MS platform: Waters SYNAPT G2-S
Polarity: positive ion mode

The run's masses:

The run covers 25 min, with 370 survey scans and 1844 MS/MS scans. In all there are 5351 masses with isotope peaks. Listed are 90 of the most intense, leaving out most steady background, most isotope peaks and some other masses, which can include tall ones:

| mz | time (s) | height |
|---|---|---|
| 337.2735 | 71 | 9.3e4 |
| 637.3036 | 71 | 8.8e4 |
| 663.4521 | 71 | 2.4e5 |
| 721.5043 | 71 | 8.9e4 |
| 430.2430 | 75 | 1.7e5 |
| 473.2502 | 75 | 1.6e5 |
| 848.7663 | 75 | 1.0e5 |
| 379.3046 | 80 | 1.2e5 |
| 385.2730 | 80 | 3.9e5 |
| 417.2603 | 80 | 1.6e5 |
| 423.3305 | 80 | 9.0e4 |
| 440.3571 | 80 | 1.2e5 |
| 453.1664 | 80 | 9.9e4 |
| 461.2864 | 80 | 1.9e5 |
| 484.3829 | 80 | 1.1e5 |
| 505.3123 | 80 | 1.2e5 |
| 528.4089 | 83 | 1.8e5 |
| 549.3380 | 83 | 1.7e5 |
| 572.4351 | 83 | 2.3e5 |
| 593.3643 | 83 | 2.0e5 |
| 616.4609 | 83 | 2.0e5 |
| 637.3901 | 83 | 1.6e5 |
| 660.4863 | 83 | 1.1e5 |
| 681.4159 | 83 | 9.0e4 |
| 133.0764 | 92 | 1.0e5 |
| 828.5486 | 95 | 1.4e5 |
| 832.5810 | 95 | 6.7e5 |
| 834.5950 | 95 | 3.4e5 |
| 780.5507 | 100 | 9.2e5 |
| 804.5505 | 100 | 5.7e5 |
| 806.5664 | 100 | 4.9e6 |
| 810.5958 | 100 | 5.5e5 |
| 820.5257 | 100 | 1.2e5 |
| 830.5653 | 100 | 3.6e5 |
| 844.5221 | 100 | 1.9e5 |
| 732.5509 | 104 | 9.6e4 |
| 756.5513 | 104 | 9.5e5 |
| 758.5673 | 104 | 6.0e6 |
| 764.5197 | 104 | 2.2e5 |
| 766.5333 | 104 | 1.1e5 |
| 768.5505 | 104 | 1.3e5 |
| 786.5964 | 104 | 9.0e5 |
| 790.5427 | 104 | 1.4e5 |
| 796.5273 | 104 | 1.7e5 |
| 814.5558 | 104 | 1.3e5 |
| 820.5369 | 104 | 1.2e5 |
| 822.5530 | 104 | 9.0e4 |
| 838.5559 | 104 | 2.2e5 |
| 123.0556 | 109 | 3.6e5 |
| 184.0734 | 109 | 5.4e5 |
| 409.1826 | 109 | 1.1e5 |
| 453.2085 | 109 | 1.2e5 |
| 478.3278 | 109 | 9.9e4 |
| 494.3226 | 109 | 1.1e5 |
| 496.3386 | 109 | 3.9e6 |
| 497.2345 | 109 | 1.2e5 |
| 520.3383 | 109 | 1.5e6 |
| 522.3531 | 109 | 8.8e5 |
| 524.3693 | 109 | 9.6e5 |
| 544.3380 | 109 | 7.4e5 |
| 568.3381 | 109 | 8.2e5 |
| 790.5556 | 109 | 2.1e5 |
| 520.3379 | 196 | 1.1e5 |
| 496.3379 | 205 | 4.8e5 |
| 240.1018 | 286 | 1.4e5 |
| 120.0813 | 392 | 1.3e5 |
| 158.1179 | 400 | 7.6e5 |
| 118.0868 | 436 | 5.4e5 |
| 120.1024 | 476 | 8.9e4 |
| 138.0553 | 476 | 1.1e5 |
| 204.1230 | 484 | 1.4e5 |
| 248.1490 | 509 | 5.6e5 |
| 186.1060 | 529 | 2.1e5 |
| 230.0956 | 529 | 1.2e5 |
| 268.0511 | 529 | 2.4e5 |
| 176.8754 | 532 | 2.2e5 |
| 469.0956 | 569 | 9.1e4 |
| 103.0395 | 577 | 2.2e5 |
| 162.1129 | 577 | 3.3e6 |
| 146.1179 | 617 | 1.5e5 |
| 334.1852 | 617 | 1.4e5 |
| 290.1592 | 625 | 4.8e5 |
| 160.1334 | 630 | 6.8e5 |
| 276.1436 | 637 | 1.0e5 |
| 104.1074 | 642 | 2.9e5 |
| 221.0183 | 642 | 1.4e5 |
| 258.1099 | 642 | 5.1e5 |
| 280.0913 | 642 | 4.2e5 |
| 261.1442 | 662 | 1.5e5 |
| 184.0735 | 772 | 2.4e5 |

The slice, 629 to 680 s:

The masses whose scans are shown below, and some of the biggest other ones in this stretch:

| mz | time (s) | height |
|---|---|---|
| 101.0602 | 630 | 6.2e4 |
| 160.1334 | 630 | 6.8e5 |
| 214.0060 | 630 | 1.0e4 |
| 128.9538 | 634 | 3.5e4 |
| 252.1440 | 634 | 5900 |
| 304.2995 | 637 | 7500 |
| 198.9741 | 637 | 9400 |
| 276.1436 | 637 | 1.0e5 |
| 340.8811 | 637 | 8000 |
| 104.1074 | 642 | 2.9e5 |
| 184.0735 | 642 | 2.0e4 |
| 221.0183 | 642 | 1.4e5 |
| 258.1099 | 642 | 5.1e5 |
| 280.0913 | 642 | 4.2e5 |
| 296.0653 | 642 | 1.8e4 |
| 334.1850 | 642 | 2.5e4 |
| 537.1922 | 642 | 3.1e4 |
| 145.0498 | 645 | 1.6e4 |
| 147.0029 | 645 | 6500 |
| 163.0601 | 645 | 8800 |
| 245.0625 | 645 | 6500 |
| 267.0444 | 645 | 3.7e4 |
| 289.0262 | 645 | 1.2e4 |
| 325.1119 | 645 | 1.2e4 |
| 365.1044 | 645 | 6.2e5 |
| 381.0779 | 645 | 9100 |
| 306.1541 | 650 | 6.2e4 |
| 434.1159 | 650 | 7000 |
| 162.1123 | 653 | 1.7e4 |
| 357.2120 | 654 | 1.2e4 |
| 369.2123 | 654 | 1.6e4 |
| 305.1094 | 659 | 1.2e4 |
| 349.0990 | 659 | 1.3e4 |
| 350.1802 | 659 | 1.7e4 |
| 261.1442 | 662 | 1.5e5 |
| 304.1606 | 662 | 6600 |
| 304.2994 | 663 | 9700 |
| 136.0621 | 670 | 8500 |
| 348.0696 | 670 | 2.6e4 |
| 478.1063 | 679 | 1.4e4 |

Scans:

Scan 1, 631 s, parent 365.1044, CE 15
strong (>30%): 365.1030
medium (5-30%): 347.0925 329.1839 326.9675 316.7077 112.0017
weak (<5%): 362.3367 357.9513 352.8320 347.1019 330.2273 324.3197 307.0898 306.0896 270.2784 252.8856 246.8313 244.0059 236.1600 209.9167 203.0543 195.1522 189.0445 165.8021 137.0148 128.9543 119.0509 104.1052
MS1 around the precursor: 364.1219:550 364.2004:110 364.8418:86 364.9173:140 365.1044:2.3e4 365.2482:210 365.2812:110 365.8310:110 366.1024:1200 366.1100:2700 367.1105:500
Best ion formula, uncertain: C12H22NaO11+.

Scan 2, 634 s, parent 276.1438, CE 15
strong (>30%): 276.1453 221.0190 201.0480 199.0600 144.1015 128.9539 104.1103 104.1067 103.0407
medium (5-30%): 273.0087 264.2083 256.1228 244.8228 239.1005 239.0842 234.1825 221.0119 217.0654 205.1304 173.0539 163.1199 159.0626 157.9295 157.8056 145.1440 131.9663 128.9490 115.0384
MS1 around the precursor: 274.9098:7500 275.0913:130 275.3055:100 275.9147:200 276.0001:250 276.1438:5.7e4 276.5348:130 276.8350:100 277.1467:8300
Precursor loses C5H8O4 to 144.1015. By mass alone: 145.1440 C6H17N4+, 104.1067 C5H14NO+. No confident formula. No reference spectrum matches.

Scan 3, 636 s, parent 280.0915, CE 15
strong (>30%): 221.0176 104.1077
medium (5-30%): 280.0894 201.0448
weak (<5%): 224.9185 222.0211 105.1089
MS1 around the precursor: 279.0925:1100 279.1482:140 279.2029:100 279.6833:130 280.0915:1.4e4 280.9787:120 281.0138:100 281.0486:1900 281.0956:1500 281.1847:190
[M+Na]+ of C8H20NO6P; best candidate, uncertain: Glycero-3-phosphocholine, C[N+](C)(C)CCOP(=O)([O-])OCC(O)CO. A better scan would help confirm this.
Chance of each structure for C8H20NO6P [M+Na]+: Glycero-3-phosphocholine, C[N+](C)(C)CCOP(=O)([O-])OCC(O)CO 54%; beta-glycerylphosphocholine, C[N+](C)(C)CCOP(=O)([O-])OC(CO)CO 12%; something else 34%
Assigned peaks: 280.0894 C8H20NNaO6P+ precursor; 221.0176 C5H11NaO6P+; 104.1077 C5H14NO+

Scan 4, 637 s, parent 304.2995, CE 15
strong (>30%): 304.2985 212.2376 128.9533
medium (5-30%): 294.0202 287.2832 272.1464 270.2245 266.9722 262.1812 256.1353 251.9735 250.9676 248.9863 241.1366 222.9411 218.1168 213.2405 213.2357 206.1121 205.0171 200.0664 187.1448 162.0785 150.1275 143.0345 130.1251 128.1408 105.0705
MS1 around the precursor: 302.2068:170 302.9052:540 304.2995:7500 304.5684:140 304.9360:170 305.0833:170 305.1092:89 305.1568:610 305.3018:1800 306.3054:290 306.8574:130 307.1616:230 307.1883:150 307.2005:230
[M]+ of C21H38N; a weak lead is Benzododecinium, CCCCCCCCCCCC[N+](C)(C)Cc1ccccc1 or something close to it. Much of the strong signal is not assigned to this ion.

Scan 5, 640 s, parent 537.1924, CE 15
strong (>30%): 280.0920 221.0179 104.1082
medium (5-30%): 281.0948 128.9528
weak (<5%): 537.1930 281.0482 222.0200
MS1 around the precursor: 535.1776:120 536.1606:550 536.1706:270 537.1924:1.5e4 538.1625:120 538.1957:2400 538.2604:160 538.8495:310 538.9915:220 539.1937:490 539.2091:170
Elutes with scan 3, and the two masses fit one molecule, C8H20NO6P, as [M+Na]+ there and [2M+Na]+ here. The ion is then C16H40N2NaO12P2+.
Assigned peaks: 537.1930 C16H40N2NaO12P2+ precursor; 280.0920 C8H20NNaO6P+; 104.1082 C5H14NO+

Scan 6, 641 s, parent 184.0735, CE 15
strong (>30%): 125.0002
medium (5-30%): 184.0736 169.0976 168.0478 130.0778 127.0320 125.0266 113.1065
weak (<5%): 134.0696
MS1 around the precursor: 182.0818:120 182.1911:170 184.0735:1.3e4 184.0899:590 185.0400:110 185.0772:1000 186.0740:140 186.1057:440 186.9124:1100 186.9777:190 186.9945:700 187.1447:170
The ion is C5H15NO4P+. A better scan would help confirm this.
Assigned peaks: 184.0736 C5H15NO4P+ precursor; 125.0002 C2H6O4P+

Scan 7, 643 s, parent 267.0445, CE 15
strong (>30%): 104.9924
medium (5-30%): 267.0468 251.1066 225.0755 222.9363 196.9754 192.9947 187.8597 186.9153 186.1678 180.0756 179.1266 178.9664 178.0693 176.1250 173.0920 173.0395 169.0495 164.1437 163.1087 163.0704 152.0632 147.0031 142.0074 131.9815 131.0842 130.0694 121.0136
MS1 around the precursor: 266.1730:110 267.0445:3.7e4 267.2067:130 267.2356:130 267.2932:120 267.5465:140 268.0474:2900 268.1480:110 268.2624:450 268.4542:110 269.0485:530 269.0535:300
Precursor loses C6H10O5 to 104.9924. No confident formula. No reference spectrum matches.

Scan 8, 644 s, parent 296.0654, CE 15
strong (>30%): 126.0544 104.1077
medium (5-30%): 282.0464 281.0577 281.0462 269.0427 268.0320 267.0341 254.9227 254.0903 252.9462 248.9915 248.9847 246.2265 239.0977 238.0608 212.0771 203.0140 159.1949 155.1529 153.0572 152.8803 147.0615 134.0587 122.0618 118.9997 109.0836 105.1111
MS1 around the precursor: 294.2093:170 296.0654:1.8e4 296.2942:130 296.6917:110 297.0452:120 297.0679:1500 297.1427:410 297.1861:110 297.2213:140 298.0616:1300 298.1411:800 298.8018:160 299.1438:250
Appears at about the same time as scan 3, and together they fit one molecule, C8H20NO6P, as [M+Na]+ there and [M+K]+ here. [M+K]+ of C8H20NO6P; best candidate, uncertain: Glycero-3-phosphocholine, C[N+](C)(C)CCOP(=O)([O-])OCC(O)CO. This ion alone may not settle the call.
Assigned peaks: 238.0608 C6H18KNO4P+; 126.0544 C6H8NO2+; 104.1077 C5H14NO+

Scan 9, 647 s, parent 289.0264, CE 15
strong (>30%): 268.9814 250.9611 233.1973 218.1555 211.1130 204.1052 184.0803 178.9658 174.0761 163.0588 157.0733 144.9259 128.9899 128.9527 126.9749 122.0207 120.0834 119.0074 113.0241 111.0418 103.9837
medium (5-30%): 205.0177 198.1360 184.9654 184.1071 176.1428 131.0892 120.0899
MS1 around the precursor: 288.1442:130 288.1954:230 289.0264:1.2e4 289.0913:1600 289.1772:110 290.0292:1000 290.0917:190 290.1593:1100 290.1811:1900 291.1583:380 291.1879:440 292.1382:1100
Precursor loses C6H10O5 to 126.9749. No confident formula. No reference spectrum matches.

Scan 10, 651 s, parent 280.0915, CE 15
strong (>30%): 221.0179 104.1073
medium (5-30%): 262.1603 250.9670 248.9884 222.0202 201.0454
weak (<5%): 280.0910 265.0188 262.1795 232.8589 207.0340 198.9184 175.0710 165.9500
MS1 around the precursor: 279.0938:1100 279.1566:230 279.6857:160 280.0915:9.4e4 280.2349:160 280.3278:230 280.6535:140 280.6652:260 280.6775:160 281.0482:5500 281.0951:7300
[M+Na]+ of C8H20NO6P; best candidate, uncertain: Glycero-3-phosphocholine, C[N+](C)(C)CCOP(=O)([O-])OCC(O)CO. A better scan would help confirm this.
Chance of each structure for C8H20NO6P [M+Na]+: Glycero-3-phosphocholine, C[N+](C)(C)CCOP(=O)([O-])OCC(O)CO 57%; beta-glycerylphosphocholine, C[N+](C)(C)CCOP(=O)([O-])OC(CO)CO 16%; something else 27%
Assigned peaks: 280.0910 C8H20NNaO6P+ precursor; 221.0179 C5H11NaO6P+; 104.1073 C5H14NO+

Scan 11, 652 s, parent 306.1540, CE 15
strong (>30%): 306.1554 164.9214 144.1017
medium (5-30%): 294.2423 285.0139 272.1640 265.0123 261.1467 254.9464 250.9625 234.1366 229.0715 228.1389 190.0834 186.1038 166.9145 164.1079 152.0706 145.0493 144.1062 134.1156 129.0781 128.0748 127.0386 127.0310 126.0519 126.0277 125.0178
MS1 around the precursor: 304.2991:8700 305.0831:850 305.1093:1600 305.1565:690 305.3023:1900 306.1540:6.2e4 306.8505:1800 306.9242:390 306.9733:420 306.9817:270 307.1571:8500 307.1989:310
The ion is C13H24NO7+. A better scan would help confirm this. Much of the strong signal is not assigned to this ion.

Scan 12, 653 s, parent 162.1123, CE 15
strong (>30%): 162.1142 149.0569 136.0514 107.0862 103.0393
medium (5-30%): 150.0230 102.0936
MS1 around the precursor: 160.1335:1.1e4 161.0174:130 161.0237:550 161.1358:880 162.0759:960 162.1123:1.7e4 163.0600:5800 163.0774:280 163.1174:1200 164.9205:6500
The ion is C7H16NO3+. Much of the strong signal is not assigned to this ion.

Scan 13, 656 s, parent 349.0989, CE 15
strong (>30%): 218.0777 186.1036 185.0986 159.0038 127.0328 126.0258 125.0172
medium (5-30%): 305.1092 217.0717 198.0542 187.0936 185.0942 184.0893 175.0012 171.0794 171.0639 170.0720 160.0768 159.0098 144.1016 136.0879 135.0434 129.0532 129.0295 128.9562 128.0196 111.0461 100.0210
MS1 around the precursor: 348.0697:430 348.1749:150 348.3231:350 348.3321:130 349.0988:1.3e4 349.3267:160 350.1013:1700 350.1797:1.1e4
Precursor loses CO2 to 305.1092. Tentative formulas, best first: C12H21N4O4S2+ 0.17. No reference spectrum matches.

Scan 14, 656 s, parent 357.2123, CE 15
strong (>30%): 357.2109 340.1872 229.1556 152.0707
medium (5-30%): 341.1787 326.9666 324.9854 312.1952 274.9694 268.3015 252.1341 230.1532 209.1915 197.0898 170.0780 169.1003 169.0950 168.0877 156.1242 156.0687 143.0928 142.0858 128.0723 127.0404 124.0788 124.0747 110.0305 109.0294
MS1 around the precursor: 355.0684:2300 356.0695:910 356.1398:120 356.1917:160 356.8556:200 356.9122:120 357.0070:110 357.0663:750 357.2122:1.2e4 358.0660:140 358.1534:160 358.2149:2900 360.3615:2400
Best ion formula, uncertain: C16H29N4O5+. A better scan would help confirm this.
Assigned peaks: 357.2109 C16H29N4O5+ precursor; 340.1872 C16H26N3O5+; 252.1341 C12H18N3O3+; 229.1556 C11H21N2O3+; 209.1915 C14H25O+; 197.0898 C4H13N4O5+; 170.0780 C3H12N3O5+; 169.1003 C13H13+; 168.0877 C5H14NO5+; 152.0707 C8H10NO2+; 143.0928 C5H11N4O+; 142.0858 C7H12NO2+; 124.0747 C5H8N4+•; 109.0294 C6H5O2+

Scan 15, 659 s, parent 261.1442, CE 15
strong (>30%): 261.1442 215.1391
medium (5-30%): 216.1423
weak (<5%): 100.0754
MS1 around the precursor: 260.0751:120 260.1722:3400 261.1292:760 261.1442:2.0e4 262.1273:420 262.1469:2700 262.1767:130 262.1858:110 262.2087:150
C11H21N2O5+; most likely C11H20N2O5 as [M+H]+. No structure assigned. Class: Carboxylic acids and derivatives.
Assigned peaks: 261.1442 C11H21N2O5+ precursor; 215.1391 C10H19N2O3+; 100.0754 C5H10NO+

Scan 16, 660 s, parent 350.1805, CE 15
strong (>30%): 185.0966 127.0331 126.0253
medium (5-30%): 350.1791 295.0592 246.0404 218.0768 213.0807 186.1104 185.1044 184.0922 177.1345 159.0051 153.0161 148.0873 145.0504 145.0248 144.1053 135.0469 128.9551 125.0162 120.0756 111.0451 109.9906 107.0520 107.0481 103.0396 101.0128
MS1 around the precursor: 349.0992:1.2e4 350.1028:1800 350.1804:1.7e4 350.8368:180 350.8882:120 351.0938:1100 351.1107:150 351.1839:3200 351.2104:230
Best ion formula, uncertain: C15H28NO8+. A better scan would help confirm this. Much of the strong signal is not assigned to this ion.

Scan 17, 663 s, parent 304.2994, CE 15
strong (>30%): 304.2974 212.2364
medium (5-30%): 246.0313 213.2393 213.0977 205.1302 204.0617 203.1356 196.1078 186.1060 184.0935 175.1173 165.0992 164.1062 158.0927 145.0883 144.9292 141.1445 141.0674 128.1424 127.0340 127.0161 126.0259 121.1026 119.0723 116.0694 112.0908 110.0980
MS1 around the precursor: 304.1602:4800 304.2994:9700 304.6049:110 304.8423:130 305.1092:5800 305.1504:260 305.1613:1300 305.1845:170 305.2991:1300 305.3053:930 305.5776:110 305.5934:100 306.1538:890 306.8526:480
By mass alone: 128.1424 C8H18N+. Tentative formulas, best first: C21H38N+ 0.13. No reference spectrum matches.

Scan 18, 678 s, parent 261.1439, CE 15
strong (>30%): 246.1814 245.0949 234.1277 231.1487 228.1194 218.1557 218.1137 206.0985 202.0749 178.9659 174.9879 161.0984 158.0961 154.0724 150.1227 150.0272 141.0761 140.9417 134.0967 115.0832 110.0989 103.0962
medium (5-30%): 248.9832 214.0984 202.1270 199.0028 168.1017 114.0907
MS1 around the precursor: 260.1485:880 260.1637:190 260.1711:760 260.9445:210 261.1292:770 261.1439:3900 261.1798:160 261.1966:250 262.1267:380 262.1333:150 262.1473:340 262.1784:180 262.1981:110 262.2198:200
The ion is C11H21N2O5+. A better scan would help confirm this. Much of the strong signal is not assigned to this ion.

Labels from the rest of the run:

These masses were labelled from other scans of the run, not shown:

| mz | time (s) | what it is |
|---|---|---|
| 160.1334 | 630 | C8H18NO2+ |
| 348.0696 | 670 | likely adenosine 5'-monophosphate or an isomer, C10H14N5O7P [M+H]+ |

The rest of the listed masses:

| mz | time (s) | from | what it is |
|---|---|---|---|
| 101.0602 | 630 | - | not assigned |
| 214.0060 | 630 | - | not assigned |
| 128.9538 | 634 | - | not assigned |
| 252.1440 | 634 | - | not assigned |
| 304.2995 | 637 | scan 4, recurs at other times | tentatively Benzododecinium or an isomer, C21H38N [M]+ (the spectrum may be mixed), usually a lab contaminant (perhaps background, or a peak's tail) |
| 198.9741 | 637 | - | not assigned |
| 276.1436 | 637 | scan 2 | not assigned |
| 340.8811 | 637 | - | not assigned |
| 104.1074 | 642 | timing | probably an in-source fragment of the molecule that gives 280.0913 (tentatively Glycero-3-phosphocholine) |
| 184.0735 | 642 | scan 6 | probably C5H15NO4P+ |
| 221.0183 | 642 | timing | probably an in-source fragment of the molecule that gives 280.0913 (tentatively Glycero-3-phosphocholine) |
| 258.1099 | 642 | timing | probably [M+H]+ of the molecule that gives 280.0913 (tentatively Glycero-3-phosphocholine) |
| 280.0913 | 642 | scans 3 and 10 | tentatively Glycero-3-phosphocholine, C8H20NO6P [M+Na]+ |
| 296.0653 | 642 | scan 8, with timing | probably [M+K]+ of the molecule that gives 280.0913 (tentatively Glycero-3-phosphocholine) |
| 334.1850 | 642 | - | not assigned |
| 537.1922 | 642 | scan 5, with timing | probably [2M+Na]+ of the molecule that gives 280.0913 (tentatively Glycero-3-phosphocholine) |
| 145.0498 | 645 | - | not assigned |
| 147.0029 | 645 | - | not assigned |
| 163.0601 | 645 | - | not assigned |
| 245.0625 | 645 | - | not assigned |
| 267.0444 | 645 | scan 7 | not assigned |
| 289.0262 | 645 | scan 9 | not assigned |
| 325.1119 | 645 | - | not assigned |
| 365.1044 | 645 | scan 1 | tentatively C12H22NaO11+ |
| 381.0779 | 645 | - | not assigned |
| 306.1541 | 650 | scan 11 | probably C13H24NO7+ (the spectrum may be mixed) |
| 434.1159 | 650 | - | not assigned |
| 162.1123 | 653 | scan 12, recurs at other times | probably C7H16NO3+ (the spectrum may be mixed) (perhaps background, or a peak's tail) |
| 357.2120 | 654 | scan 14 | tentatively C16H29N4O5+ |
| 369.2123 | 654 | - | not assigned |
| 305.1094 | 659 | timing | probably [M+2Na-H]+ of the molecule that gives 261.1442 (C11H20N2O5) |
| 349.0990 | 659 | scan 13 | not assigned |
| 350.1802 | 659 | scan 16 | tentatively C15H28NO8+ (the spectrum may be mixed) |
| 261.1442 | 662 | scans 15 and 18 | probably C11H20N2O5 [M+H]+ |
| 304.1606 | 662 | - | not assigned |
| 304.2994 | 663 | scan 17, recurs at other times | not assigned (perhaps background, or a peak's tail) |
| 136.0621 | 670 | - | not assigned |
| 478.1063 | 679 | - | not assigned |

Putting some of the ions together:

- At 642 s, 6 masses probably come from one molecule, tentatively Glycero-3-phosphocholine (C8H20NO6P): 280.0913 [M+Na]+, 258.1099 [M+H]+, 296.0653 [M+K]+, 537.1922 [2M+Na]+, 104.1074 fragment and 221.0183 fragment.
- At 662 s, 2 masses probably come from one molecule, C11H20N2O5: 261.1442 [M+H]+ and 305.1094 [M+2Na-H]+.